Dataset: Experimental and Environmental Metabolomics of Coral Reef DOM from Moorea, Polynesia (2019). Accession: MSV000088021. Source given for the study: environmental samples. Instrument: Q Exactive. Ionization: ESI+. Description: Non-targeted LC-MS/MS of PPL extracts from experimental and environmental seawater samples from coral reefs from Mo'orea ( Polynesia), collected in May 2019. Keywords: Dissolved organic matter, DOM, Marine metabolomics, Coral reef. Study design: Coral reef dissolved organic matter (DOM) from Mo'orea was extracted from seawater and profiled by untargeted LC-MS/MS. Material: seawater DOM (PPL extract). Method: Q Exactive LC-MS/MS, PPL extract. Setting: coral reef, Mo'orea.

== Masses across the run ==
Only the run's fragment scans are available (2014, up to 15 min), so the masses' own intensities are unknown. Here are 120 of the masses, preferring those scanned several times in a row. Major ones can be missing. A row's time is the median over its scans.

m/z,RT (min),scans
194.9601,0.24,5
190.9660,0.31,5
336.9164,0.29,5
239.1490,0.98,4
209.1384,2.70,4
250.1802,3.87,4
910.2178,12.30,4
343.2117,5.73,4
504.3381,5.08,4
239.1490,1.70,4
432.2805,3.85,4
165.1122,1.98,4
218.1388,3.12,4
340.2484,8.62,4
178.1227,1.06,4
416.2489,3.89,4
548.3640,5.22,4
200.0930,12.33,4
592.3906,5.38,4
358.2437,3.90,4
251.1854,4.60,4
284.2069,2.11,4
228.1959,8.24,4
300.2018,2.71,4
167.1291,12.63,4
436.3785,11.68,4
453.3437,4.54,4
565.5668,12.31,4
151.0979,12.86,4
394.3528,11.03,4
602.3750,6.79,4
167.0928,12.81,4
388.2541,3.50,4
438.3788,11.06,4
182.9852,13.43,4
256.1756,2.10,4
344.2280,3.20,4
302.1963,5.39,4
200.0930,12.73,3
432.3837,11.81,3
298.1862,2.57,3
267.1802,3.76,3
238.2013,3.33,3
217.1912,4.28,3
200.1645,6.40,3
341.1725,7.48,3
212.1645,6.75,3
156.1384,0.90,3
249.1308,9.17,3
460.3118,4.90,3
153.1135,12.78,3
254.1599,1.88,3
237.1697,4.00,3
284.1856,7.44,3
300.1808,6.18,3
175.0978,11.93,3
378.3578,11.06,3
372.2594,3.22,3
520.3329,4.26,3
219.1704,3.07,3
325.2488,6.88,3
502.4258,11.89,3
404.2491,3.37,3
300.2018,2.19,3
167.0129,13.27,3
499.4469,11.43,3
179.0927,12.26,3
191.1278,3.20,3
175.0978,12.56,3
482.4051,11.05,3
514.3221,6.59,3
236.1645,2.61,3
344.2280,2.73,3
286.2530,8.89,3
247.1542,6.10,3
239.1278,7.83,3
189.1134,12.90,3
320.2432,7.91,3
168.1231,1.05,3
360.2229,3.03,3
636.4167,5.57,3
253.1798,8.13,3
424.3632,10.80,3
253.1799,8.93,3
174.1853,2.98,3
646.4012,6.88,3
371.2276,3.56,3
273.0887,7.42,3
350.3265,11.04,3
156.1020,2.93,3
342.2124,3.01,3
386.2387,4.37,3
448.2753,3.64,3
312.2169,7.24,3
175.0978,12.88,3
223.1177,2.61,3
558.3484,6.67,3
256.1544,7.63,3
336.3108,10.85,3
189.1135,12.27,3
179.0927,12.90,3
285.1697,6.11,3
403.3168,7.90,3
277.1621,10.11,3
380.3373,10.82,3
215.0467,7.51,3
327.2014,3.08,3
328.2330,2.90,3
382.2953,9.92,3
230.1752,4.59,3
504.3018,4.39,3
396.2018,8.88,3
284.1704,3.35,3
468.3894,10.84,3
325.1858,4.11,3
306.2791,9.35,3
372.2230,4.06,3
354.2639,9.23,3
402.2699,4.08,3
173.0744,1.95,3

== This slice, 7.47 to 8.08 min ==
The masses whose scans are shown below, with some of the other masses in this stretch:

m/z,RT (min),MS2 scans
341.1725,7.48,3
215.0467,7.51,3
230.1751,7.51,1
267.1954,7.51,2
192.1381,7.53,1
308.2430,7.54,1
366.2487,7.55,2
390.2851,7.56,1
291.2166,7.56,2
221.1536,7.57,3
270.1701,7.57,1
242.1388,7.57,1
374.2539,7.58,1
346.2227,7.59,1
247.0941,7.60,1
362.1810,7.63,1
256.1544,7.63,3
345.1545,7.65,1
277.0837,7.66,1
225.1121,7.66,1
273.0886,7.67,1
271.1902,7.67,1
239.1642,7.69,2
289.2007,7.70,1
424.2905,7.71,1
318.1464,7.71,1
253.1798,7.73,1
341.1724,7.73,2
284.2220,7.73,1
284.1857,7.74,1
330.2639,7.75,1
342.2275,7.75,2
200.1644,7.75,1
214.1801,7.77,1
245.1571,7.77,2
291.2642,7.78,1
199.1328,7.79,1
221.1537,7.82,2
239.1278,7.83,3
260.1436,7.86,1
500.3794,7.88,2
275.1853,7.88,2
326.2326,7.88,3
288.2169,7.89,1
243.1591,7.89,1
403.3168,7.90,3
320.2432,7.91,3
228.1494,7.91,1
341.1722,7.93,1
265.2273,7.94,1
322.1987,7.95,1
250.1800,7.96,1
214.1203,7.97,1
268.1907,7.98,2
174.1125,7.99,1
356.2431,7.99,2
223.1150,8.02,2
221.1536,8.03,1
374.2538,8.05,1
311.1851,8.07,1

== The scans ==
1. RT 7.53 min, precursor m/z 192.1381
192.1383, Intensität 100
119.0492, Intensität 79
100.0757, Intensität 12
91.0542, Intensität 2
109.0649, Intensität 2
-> DEET, CCN(CC)C(=O)c1cccc(C)c1; C12H17NO, [M+H]+. No standard was run. Class: Benzene and substituted derivatives.
Possible structures for C12H17NO [M+H]+ (probability): DEET, CCN(CC)C(=O)c1cccc(C)c1: 0.94; something else: 0.06
Peak formulas, by exact mass: 100.0757: C5H10NO+ (*C(=O)N(CC)CC); 119.0492: C8H7O+ (*C(=O)c1cccc(C)c1); 192.1383: C12H18NO+ (precursor)

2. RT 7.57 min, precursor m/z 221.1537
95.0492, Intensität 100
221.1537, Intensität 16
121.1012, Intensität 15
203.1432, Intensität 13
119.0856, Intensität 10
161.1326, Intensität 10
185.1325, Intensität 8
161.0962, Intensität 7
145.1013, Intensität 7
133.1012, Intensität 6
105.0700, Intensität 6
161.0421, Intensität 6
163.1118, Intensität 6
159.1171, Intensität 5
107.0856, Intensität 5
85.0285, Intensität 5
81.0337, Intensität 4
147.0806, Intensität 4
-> The ion is C14H21O2+.
Peak formulas, by exact mass: 81.0337: C5H5O+; 85.0285: C4H5O2+; 95.0492: C6H7O+; 105.0700: C8H9+; 107.0856: C8H11+; 119.0856: C9H11+; 121.1012: C9H13+; 133.1012: C10H13+ (C4H8O2 lost); 145.1013: C11H13+ (C3H8O2 lost); 147.0806: C10H11O+ (C4H10O lost); 159.1171: C12H15+ (C2H6O2 lost); 161.0962: C11H13O+ (C3H8O lost); 161.1326: C12H17+ (C2H4O2 lost); 163.1118: C11H15O+ (C3H6O lost); 185.1325: C14H17+ (2 H2O lost); 203.1432: C14H19O+ (H2O lost); 221.1537: C14H21O2+ (precursor)

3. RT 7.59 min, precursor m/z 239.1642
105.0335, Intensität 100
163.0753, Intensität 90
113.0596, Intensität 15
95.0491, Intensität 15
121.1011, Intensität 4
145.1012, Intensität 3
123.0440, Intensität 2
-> The ion is C14H23O3+.
Peak formulas, by exact mass: 95.0491: C6H7O+; 105.0335: C7H5O+; 113.0596: C6H9O2+; 121.1011: C9H13+

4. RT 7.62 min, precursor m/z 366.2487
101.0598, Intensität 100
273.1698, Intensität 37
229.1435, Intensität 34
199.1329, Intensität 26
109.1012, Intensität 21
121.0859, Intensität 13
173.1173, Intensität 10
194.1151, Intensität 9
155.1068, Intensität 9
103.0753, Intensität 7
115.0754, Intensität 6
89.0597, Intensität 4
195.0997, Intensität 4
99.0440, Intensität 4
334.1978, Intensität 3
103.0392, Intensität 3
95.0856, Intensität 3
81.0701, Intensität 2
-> Likely formula C17H32O7 ([M+NH4]+, ion C17H36NO7+).
Peak formulas, by exact mass: 89.0597: C4H9O2+; 101.0598: C5H9O2+; 103.0753: C5H11O2+; 109.1012: C8H13+; 115.0754: C6H11O2+; 121.0859: C5H13O3+; 155.1068: C9H15O2+; 173.1173: C9H17O3+; 199.1329: C11H19O3+; 273.1698: C14H25O5+

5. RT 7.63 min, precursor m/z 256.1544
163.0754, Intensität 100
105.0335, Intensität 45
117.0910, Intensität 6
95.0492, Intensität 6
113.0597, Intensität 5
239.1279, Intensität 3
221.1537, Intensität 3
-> The ion is C13H22NO4+. Class: Benzene and substituted derivatives.
Peak formulas, by exact mass: 95.0492: C6H7O+; 105.0335: C7H5O+; 113.0597: C6H9O2+; 117.0910: C6H13O2+; 163.0754: C10H11O2+

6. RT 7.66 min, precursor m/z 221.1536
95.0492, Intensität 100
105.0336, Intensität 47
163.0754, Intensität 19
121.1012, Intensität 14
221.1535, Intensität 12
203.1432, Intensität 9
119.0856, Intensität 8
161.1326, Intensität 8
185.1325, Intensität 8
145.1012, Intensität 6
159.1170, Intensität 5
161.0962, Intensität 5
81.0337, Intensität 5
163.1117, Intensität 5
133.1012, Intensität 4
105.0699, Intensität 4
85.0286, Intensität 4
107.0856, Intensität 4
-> The ion is C14H21O2+.
Peak formulas, by exact mass: 81.0337: C5H5O+; 85.0286: C4H5O2+; 95.0492: C6H7O+; 105.0336: C7H5O+; 105.0699: C8H9+; 119.0856: C9H11+; 121.1012: C9H13+; 133.1012: C10H13+ (C4H8O2 lost); 145.1012: C11H13+ (C3H8O2 lost); 159.1170: C12H15+ (C2H6O2 lost); 161.0962: C11H13O+ (C3H8O lost); 161.1326: C12H17+ (C2H4O2 lost); 163.0754: C10H11O2+ (C4H10 lost); 163.1117: C11H15O+ (C3H6O lost); 185.1325: C14H17+ (2 H2O lost); 203.1432: C14H19O+ (H2O lost); 221.1535: C14H21O2+ (precursor)

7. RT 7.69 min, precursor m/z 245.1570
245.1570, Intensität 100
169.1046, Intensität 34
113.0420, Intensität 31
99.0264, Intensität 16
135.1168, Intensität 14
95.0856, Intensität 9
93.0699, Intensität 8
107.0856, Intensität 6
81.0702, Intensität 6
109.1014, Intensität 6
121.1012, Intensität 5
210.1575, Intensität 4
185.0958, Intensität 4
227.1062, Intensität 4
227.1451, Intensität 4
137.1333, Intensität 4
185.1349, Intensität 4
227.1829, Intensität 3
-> Neutral losses: C2H4O2 to 185.1349. Formula candidates: C13H25O2S+ 0.87. Assuming C13H25O2S+: peaks explained: 169.1046 C10H17S+, 137.1333 C10H17+, 135.1168 C10H15+, 121.1012 C9H13+, 113.0420 C6H9S+, 109.1014 C8H13+, 107.0856 C8H11+, 99.0264 C5H7S+, 95.0856 C7H11+, 93.0699 C7H9+, 81.0702 C6H9+. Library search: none.

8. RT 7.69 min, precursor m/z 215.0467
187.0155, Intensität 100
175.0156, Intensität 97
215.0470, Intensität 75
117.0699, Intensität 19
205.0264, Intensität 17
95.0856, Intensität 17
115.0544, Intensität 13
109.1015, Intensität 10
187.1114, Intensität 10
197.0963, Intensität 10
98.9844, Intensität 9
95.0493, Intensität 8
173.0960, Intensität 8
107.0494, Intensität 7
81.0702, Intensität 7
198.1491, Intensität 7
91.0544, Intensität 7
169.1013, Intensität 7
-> Likely formula C9H11O4P ([M+H]+, ion C9H12O4P+).
Peak formulas, by exact mass: 81.0702: C6H9+; 91.0544: C7H7+; 95.0493: C6H7O+; 95.0856: C7H11+; 98.9844: H4O4P+; 107.0494: C7H7O+; 115.0544: C9H7+; 117.0699: C9H9+ (H3PO4 lost); 175.0156: C6H8O4P+ (C3H4 lost); 187.0155: C7H8O4P+ (C2H4 lost); 215.0470: C9H12O4P+ (precursor)

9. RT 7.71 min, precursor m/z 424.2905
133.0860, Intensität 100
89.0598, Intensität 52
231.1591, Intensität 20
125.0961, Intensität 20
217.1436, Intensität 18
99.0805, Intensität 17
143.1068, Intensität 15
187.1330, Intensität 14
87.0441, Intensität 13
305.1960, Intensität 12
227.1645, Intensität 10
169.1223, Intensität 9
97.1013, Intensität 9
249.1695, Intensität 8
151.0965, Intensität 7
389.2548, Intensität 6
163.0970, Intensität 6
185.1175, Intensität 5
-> Likely formula C20H38O8 ([M+NH4]+, ion C20H42NO8+).
Peak formulas, by exact mass: 87.0441: C4H7O2+; 89.0598: C4H9O2+; 97.1013: C7H13+; 99.0805: C6H11O+; 125.0961: C8H13O+; 133.0860: C6H13O3+; 143.1068: C8H15O2+; 151.0965: C6H15O4+; 163.0970: C7H15O4+; 169.1223: C10H17O2+; 185.1175: C10H17O3+; 187.1330: C10H19O3+; 217.1436: C11H21O4+; 227.1645: C13H23O3+; 231.1591: C12H23O4+; 249.1695: C12H25O5+; 305.1960: C15H29O6+; 389.2548: C20H37O7+ (H2O + NH3 lost)

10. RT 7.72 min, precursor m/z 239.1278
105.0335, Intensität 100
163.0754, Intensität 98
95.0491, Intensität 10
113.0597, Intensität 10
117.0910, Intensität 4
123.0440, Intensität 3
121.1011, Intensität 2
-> Likely formula C13H18O4 ([M+H]+, ion C13H19O4+). Class: Benzene and substituted derivatives.
Peak formulas, by exact mass: 95.0491: C6H7O+; 105.0335: C7H5O+; 113.0597: C6H9O2+; 117.0910: C6H13O2+; 163.0754: C10H11O2+ (C3H8O2 lost)

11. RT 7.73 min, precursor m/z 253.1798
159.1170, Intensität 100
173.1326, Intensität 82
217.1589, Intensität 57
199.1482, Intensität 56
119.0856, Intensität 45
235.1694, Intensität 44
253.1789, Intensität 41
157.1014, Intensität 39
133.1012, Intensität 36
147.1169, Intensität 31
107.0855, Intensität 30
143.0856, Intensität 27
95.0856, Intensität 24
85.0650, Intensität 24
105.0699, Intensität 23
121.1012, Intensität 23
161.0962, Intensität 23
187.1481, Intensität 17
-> The ion is C15H25O3+.
Peak formulas, by exact mass: 85.0650: C5H9O+; 95.0856: C7H11+; 105.0699: C8H9+; 107.0855: C8H11+; 119.0856: C9H11+; 121.1012: C9H13+; 133.1012: C10H13+; 147.1169: C11H15+; 157.1014: C12H13+; 159.1170: C12H15+; 173.1326: C13H17+; 187.1481: C14H19+; 199.1482: C15H19+ (3 H2O lost); 217.1589: C15H21O+ (2 H2O lost); 235.1694: C15H23O2+ (H2O lost); 253.1789: C15H25O3+ (precursor)

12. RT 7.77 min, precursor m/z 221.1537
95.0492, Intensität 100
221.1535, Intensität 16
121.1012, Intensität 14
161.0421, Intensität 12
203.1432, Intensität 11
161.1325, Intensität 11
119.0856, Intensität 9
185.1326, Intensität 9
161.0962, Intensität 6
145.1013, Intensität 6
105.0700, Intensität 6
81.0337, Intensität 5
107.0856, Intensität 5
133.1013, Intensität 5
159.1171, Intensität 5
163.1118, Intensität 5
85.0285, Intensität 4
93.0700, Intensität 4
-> The ion is C14H21O2+.
Peak formulas, by exact mass: 81.0337: C5H5O+; 85.0285: C4H5O2+; 93.0700: C7H9+; 95.0492: C6H7O+; 105.0700: C8H9+; 107.0856: C8H11+; 119.0856: C9H11+; 121.1012: C9H13+; 133.1013: C10H13+ (C4H8O2 lost); 145.1013: C11H13+ (C3H8O2 lost); 159.1171: C12H15+ (C2H6O2 lost); 161.0962: C11H13O+ (C3H8O lost); 161.1325: C12H17+ (C2H4O2 lost); 163.1118: C11H15O+ (C3H6O lost); 185.1326: C14H17+ (2 H2O lost); 203.1432: C14H19O+ (H2O lost); 221.1535: C14H21O2+ (precursor)

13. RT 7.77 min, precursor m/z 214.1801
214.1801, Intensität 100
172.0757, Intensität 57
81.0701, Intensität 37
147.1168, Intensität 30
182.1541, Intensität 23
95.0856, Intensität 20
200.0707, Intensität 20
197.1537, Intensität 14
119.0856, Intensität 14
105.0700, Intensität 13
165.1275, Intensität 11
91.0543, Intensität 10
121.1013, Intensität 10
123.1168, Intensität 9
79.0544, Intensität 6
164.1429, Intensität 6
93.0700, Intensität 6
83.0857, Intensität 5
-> Likely formula C12H23NO2 ([M+H]+, ion C12H24NO2+).
Peak formulas, by exact mass: 79.0544: C6H7+; 81.0701: C6H9+; 83.0857: C6H11+; 91.0543: C7H7+; 93.0700: C7H9+; 95.0856: C7H11+; 105.0700: C8H9+; 119.0856: C9H11+; 121.1013: C9H13+; 123.1168: C9H15+ (C3H9NO2 lost); 147.1168: C11H15+; 164.1429: C11H18N+; 165.1275: C11H17O+; 182.1541: C11H20NO+ (CH4O lost); 197.1537: C12H21O2+ (NH3 lost); 214.1801: C12H24NO2+ (precursor)

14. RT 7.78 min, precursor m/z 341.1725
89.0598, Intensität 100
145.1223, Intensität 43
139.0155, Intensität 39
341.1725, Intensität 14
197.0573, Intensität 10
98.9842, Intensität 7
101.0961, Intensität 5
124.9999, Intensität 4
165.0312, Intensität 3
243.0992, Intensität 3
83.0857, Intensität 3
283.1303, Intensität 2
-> Ion formula probably C14H30O7P+.
Peak formulas, by exact mass: 89.0598: C4H9O2+; 98.9842: H4O4P+; 101.0961: C6H13O+; 124.9999: C2H6O4P+; 139.0155: C3H8O4P+; 145.1223: C8H17O2+; 197.0573: C6H14O5P+; 341.1725: C14H30O7P+ (precursor)

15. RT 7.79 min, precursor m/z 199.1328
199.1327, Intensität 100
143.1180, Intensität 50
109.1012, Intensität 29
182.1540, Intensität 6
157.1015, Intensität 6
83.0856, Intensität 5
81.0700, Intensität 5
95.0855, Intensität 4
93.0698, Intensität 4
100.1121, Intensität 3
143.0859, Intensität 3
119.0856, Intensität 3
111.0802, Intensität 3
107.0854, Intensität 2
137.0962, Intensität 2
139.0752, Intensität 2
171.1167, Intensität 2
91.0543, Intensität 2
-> Likely formula C11H18O3 ([M+H]+, ion C11H19O3+).

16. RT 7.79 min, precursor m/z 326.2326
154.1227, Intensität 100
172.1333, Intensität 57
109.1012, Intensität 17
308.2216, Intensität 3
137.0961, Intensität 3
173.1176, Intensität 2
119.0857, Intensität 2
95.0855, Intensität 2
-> The ion is C18H32NO4+.
Peak formulas, by exact mass: 109.1012: C8H13+; 154.1227: C9H16NO+; 172.1333: C9H18NO2+

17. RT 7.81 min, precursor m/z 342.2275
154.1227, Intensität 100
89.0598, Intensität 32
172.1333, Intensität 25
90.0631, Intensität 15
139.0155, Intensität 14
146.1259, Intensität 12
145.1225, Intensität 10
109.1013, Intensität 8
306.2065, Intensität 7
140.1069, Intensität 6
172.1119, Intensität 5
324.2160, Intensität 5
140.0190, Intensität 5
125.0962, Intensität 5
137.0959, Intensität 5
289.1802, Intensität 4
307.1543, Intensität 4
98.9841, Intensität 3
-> Likely formula C18H31NO5 ([M+H]+, ion C18H32NO5+).
Peak formulas, by exact mass: 109.1013: C8H13+; 125.0962: C8H13O+; 137.0959: C9H13O+; 140.1069: C8H14NO+; 145.1225: C8H17O2+; 154.1227: C9H16NO+; 172.1119: C12H14N+; 172.1333: C9H18NO2+; 306.2065: C18H28NO3+ (2 H2O lost)

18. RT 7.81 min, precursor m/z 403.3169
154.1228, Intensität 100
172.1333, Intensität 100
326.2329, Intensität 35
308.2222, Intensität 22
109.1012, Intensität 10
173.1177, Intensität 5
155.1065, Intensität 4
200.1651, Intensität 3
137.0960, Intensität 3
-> Ion formula probably C21H43N2O5+. Another ion of the same compound would help confirm this.
Peak formulas, by exact mass: 109.1012: C8H13+; 154.1228: C9H16NO+; 155.1065: C9H15O2+; 172.1333: C9H18NO2+; 173.1177: C9H17O3+; 308.2222: C18H30NO3+; 326.2329: C18H32NO4+

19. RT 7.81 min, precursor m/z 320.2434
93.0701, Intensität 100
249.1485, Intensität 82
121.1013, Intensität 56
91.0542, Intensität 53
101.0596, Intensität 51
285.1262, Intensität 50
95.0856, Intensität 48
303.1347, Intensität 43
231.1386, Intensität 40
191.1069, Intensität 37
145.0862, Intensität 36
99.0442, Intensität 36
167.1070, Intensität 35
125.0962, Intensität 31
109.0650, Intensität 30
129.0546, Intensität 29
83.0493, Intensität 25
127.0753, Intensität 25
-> The ion is C16H34NO5+. Another ion of the same compound would help confirm this.
Peak formulas, by exact mass: 83.0493: C5H7O+; 91.0542: C7H7+; 93.0701: C7H9+; 95.0856: C7H11+; 99.0442: C5H7O2+; 101.0596: C5H9O2+; 109.0650: C7H9O+; 121.1013: C9H13+; 125.0962: C8H13O+; 127.0753: C7H11O2+; 129.0546: C6H9O3+; 145.0862: C7H13O3+; 167.1070: C10H15O2+

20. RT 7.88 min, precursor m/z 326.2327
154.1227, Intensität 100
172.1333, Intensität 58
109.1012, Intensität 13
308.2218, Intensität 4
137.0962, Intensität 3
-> The ion is C18H32NO4+.
Peak formulas, by exact mass: 109.1012: C8H13+; 154.1227: C9H16NO+; 172.1333: C9H18NO2+

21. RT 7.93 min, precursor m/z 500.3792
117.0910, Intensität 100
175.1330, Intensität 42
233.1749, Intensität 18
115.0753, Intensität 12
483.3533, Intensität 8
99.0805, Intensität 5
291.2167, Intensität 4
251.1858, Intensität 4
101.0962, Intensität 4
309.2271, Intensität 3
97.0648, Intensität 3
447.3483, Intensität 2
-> Likely PPG (8), CC(O)COC(C)COC(C)COC(C)COC(C)COC(C)COC(C)COC(C)CO (C24H50O9, [M+NH4]+). Class: Organooxygen compounds.
Possible structures for C24H50O9 [M+NH4]+ (probability): PPG (8), CC(O)COC(C)COC(C)COC(C)COC(C)COC(C)COC(C)COC(C)CO: 0.77; OCCCOCCCOCCCOCCCOCCCOCCCOCCCOCCCO: 0.05; CC(O)COC(C)COC(C)COC(C)COCC(C)OCC(C)OCC(C)OCC(C)O: 0.04; something else: 0.14
Peak formulas, by exact mass: 99.0805: C6H11O+; 115.0753: C6H11O2+; 117.0910: C6H13O2+; 175.1330: C9H19O3+; 233.1749: C12H25O4+; 483.3533: C24H51O9+ (NH3 lost)

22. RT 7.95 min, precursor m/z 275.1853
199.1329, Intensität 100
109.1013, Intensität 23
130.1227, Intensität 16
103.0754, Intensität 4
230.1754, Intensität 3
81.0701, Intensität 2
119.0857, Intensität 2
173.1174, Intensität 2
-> Likely formula C14H26O5 ([M+H]+, ion C14H27O5+). Class: Fatty Acyls.
Peak formulas, by exact mass: 109.1013: C8H13+; 199.1329: C11H19O3+ (C3H8O2 lost)

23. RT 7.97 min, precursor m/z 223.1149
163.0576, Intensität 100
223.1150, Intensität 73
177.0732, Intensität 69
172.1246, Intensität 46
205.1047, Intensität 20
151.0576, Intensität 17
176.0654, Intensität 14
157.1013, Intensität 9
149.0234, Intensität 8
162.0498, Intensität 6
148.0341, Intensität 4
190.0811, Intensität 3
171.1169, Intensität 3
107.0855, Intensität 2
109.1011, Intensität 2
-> Likely formula C13H18OS ([M+H]+, ion C13H19OS+). Class: Thiophenols.
Peak formulas, by exact mass: 151.0576: C9H11S+ (C4H8O lost); 157.1013: C12H13+; 163.0576: C10H11S+ (C3H8O lost); 172.1246: C13H16+•; 176.0654: C11H12S+•; 177.0732: C11H13S+ (C2H6O lost); 205.1047: C13H17S+ (H2O lost); 223.1150: C13H19OS+ (precursor)

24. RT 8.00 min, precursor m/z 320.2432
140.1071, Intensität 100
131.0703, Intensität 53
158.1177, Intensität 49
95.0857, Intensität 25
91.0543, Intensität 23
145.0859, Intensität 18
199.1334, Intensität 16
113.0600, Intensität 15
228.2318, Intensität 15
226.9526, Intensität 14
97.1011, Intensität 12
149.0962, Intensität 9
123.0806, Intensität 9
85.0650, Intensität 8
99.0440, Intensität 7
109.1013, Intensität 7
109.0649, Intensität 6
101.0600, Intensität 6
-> Ion formula probably C16H34NO5+. Another ion of the same compound would help confirm this.
Peak formulas, by exact mass: 85.0650: C5H9O+; 91.0543: C7H7+; 95.0857: C7H11+; 97.1011: C7H13+; 99.0440: C5H7O2+; 101.0600: C5H9O2+; 109.0649: C7H9O+; 109.1013: C8H13+; 113.0600: C6H9O2+; 123.0806: C8H11O+; 131.0703: C6H11O3+; 140.1071: C8H14NO+; 145.0859: C7H13O3+; 149.0962: C10H13O+; 158.1177: C8H16NO2+; 228.2318: C14H30NO+ (C2H4O4 lost)

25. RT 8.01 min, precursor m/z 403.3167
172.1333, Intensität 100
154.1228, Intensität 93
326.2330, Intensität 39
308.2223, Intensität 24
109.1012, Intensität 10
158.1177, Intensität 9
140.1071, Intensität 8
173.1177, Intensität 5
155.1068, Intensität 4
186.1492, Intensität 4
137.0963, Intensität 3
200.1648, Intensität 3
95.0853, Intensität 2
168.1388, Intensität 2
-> Formula candidates: C21H43N2O5+ 0.69. Assuming C21H43N2O5+: assigned ions: 326.2330 C18H32NO4+, 308.2223 C18H30NO3+, 173.1177 C9H17O3+, 172.1333 C9H18NO2+, 158.1177 C8H16NO2+, 154.1228 C9H16NO+, 140.1071 C8H14NO+, 109.1012 C8H13+. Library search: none.

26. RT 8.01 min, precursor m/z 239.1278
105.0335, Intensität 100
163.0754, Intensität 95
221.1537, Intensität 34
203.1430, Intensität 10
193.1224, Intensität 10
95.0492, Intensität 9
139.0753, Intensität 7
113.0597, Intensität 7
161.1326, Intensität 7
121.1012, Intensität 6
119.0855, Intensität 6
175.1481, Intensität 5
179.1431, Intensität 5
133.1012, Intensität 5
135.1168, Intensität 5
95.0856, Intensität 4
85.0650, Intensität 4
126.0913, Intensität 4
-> Likely formula C13H18O4 ([M+H]+, ion C13H19O4+). Class: Benzene and substituted derivatives.
Peak formulas, by exact mass: 95.0492: C6H7O+; 95.0856: C7H11+; 105.0335: C7H5O+; 113.0597: C6H9O2+; 119.0855: C9H11+; 121.1012: C9H13+; 133.1012: C10H13+; 135.1168: C10H15+; 139.0753: C8H11O2+; 161.1326: C12H17+ (CH2O4 lost); 163.0754: C10H11O2+ (C3H8O2 lost); 193.1224: C12H17O2+ (CH2O2 lost)

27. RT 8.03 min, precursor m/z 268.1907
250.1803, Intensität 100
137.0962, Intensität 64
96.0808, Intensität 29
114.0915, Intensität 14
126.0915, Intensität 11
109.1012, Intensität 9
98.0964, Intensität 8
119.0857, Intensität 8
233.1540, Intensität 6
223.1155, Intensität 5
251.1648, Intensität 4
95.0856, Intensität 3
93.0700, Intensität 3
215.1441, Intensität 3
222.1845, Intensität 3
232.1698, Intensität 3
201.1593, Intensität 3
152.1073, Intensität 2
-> The ion is C15H26NO3+.
Possible structures for C15H25NO3 [M+H]+ (probability): 2-[1-[(2-oxoazepan-1-yl)methyl]cyclohexyl]acetic acid, O=C(O)CC1(CN2CCCCCC2=O)CCCCC1: 0.25; something else: 0.75
Peak formulas, by exact mass: 96.0808: C6H10N+; 98.0964: C6H12N+; 109.1012: C8H13+; 114.0915: C6H12NO+; 119.0857: C9H11+; 126.0915: C7H12NO+; 137.0962: C9H13O+; 233.1540: C15H21O2+ (H2O + NH3 lost); 250.1803: C15H24NO2+ (H2O lost); 251.1648: C15H23O3+ (NH3 lost)

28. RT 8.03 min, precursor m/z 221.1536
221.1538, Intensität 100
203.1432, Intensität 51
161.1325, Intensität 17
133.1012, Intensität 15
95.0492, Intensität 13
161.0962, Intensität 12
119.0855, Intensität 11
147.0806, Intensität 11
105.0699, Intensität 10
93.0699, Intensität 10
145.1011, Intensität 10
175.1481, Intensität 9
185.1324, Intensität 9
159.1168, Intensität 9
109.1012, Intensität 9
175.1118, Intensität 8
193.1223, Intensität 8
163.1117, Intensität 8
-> The ion is C14H21O2+.
Peak formulas, by exact mass: 93.0699: C7H9+; 95.0492: C6H7O+; 105.0699: C8H9+; 109.1012: C8H13+; 119.0855: C9H11+; 133.1012: C10H13+ (C4H8O2 lost); 145.1011: C11H13+ (C3H8O2 lost); 147.0806: C10H11O+ (C4H10O lost); 159.1168: C12H15+ (C2H6O2 lost); 161.0962: C11H13O+ (C3H8O lost); 161.1325: C12H17+ (C2H4O2 lost); 163.1117: C11H15O+ (C3H6O lost); 175.1118: C12H15O+ (C2H6O lost); 175.1481: C13H19+ (CH2O2 lost); 185.1324: C14H17+ (2 H2O lost); 193.1223: C12H17O2+ (C2H4 lost); 203.1432: C14H19O+ (H2O lost); 221.1538: C14H21O2+ (precursor)

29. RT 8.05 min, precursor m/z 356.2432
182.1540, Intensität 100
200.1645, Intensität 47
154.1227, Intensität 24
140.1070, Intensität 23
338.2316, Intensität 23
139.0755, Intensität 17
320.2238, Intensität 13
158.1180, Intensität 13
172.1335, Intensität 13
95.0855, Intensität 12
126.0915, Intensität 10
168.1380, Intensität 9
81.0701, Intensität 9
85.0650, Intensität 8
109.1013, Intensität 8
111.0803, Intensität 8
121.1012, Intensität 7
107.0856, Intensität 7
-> The ion is C19H34NO5+.
Peak formulas, by exact mass: 81.0701: C6H9+; 85.0650: C5H9O+; 95.0855: C7H11+; 107.0856: C8H11+; 109.1013: C8H13+; 111.0803: C7H11O+; 121.1012: C9H13+; 126.0915: C7H12NO+; 139.0755: C8H11O2+; 140.1070: C8H14NO+; 154.1227: C9H16NO+; 158.1180: C8H16NO2+; 168.1380: C10H18NO+; 172.1335: C9H18NO2+; 182.1540: C11H20NO+; 200.1645: C11H22NO2+

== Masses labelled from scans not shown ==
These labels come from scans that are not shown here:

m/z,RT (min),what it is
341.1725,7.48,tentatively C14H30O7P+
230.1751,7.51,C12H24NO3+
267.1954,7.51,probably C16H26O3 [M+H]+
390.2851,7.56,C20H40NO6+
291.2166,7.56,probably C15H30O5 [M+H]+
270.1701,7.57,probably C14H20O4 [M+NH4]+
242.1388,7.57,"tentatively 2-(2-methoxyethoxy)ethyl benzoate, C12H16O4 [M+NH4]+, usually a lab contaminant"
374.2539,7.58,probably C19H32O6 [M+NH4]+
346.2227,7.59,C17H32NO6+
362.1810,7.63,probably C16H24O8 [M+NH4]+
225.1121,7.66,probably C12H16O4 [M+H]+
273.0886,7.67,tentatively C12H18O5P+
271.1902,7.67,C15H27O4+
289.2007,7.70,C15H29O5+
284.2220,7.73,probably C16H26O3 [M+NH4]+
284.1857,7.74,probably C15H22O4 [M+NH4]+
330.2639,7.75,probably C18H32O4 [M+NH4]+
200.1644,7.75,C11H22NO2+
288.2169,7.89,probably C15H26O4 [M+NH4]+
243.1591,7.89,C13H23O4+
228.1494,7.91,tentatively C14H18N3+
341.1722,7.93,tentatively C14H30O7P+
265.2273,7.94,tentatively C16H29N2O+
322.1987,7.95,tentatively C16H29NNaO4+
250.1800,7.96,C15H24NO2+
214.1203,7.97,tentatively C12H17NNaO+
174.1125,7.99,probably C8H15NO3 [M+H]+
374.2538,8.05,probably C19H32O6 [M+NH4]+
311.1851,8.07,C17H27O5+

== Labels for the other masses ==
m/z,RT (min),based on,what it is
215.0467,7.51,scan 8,probably C9H11O4P [M+H]+
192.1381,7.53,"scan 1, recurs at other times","DEET, C12H17NO [M+H]+ (perhaps background, or a peak's tail)"
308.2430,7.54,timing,probably [M+NH4]+ of the molecule that gives 291.2166 (C15H30O5)
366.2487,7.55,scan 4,probably C17H32O7 [M+NH4]+
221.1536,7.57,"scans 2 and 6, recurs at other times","C14H21O2+ (perhaps background, or a peak's tail)"
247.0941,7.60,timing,"probably [M+Na]+ of the molecule that gives 242.1388 (tentatively 2-(2-methoxyethoxy)ethyl benzoate), usually a lab contaminant"
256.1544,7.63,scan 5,C13H22NO4+
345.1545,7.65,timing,probably [M+H]+ of the molecule that gives 362.1810 (C16H24O8)
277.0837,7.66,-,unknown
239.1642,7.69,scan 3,C14H23O3+
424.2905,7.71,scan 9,probably C20H38O8 [M+NH4]+
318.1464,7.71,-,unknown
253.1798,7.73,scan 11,C15H25O3+
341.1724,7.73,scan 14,tentatively C14H30O7P+
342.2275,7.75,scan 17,probably C18H31NO5 [M+H]+
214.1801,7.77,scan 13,probably C12H23NO2 [M+H]+
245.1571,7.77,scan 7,unknown
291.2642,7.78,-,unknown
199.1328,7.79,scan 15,probably C11H18O3 [M+H]+
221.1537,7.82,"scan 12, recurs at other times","C14H21O2+ (perhaps background, or a peak's tail)"
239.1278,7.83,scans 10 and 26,probably C13H18O4 [M+H]+
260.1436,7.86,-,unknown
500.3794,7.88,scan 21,"likely PPG (8), C24H50O9 [M+NH4]+, usually a lab contaminant"
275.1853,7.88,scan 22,probably C14H26O5 [M+H]+
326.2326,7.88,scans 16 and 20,C18H32NO4+
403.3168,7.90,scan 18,tentatively C21H43N2O5+
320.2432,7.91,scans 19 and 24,probably C16H34NO5+
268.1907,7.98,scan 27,C15H26NO3+
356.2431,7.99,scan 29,C19H34NO5+
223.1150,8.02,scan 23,probably C13H18OS [M+H]+
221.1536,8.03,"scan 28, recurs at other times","C14H21O2+ (perhaps background, or a peak's tail)"

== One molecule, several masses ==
- At 7.56 min, 2 masses probably come from one molecule, C15H30O5: 291.2166 [M+H]+ and 308.2430 [M+NH4]+.
- At 7.57 min, 2 masses probably come from one molecule, tentatively 2-(2-methoxyethoxy)ethyl benzoate (C12H16O4), usually a lab contaminant: 242.1388 [M+NH4]+ and 247.0941 [M+Na]+.
- At 7.63 min, 2 masses probably come from one molecule, C16H24O8: 362.1810 [M+NH4]+ and 345.1545 [M+H]+.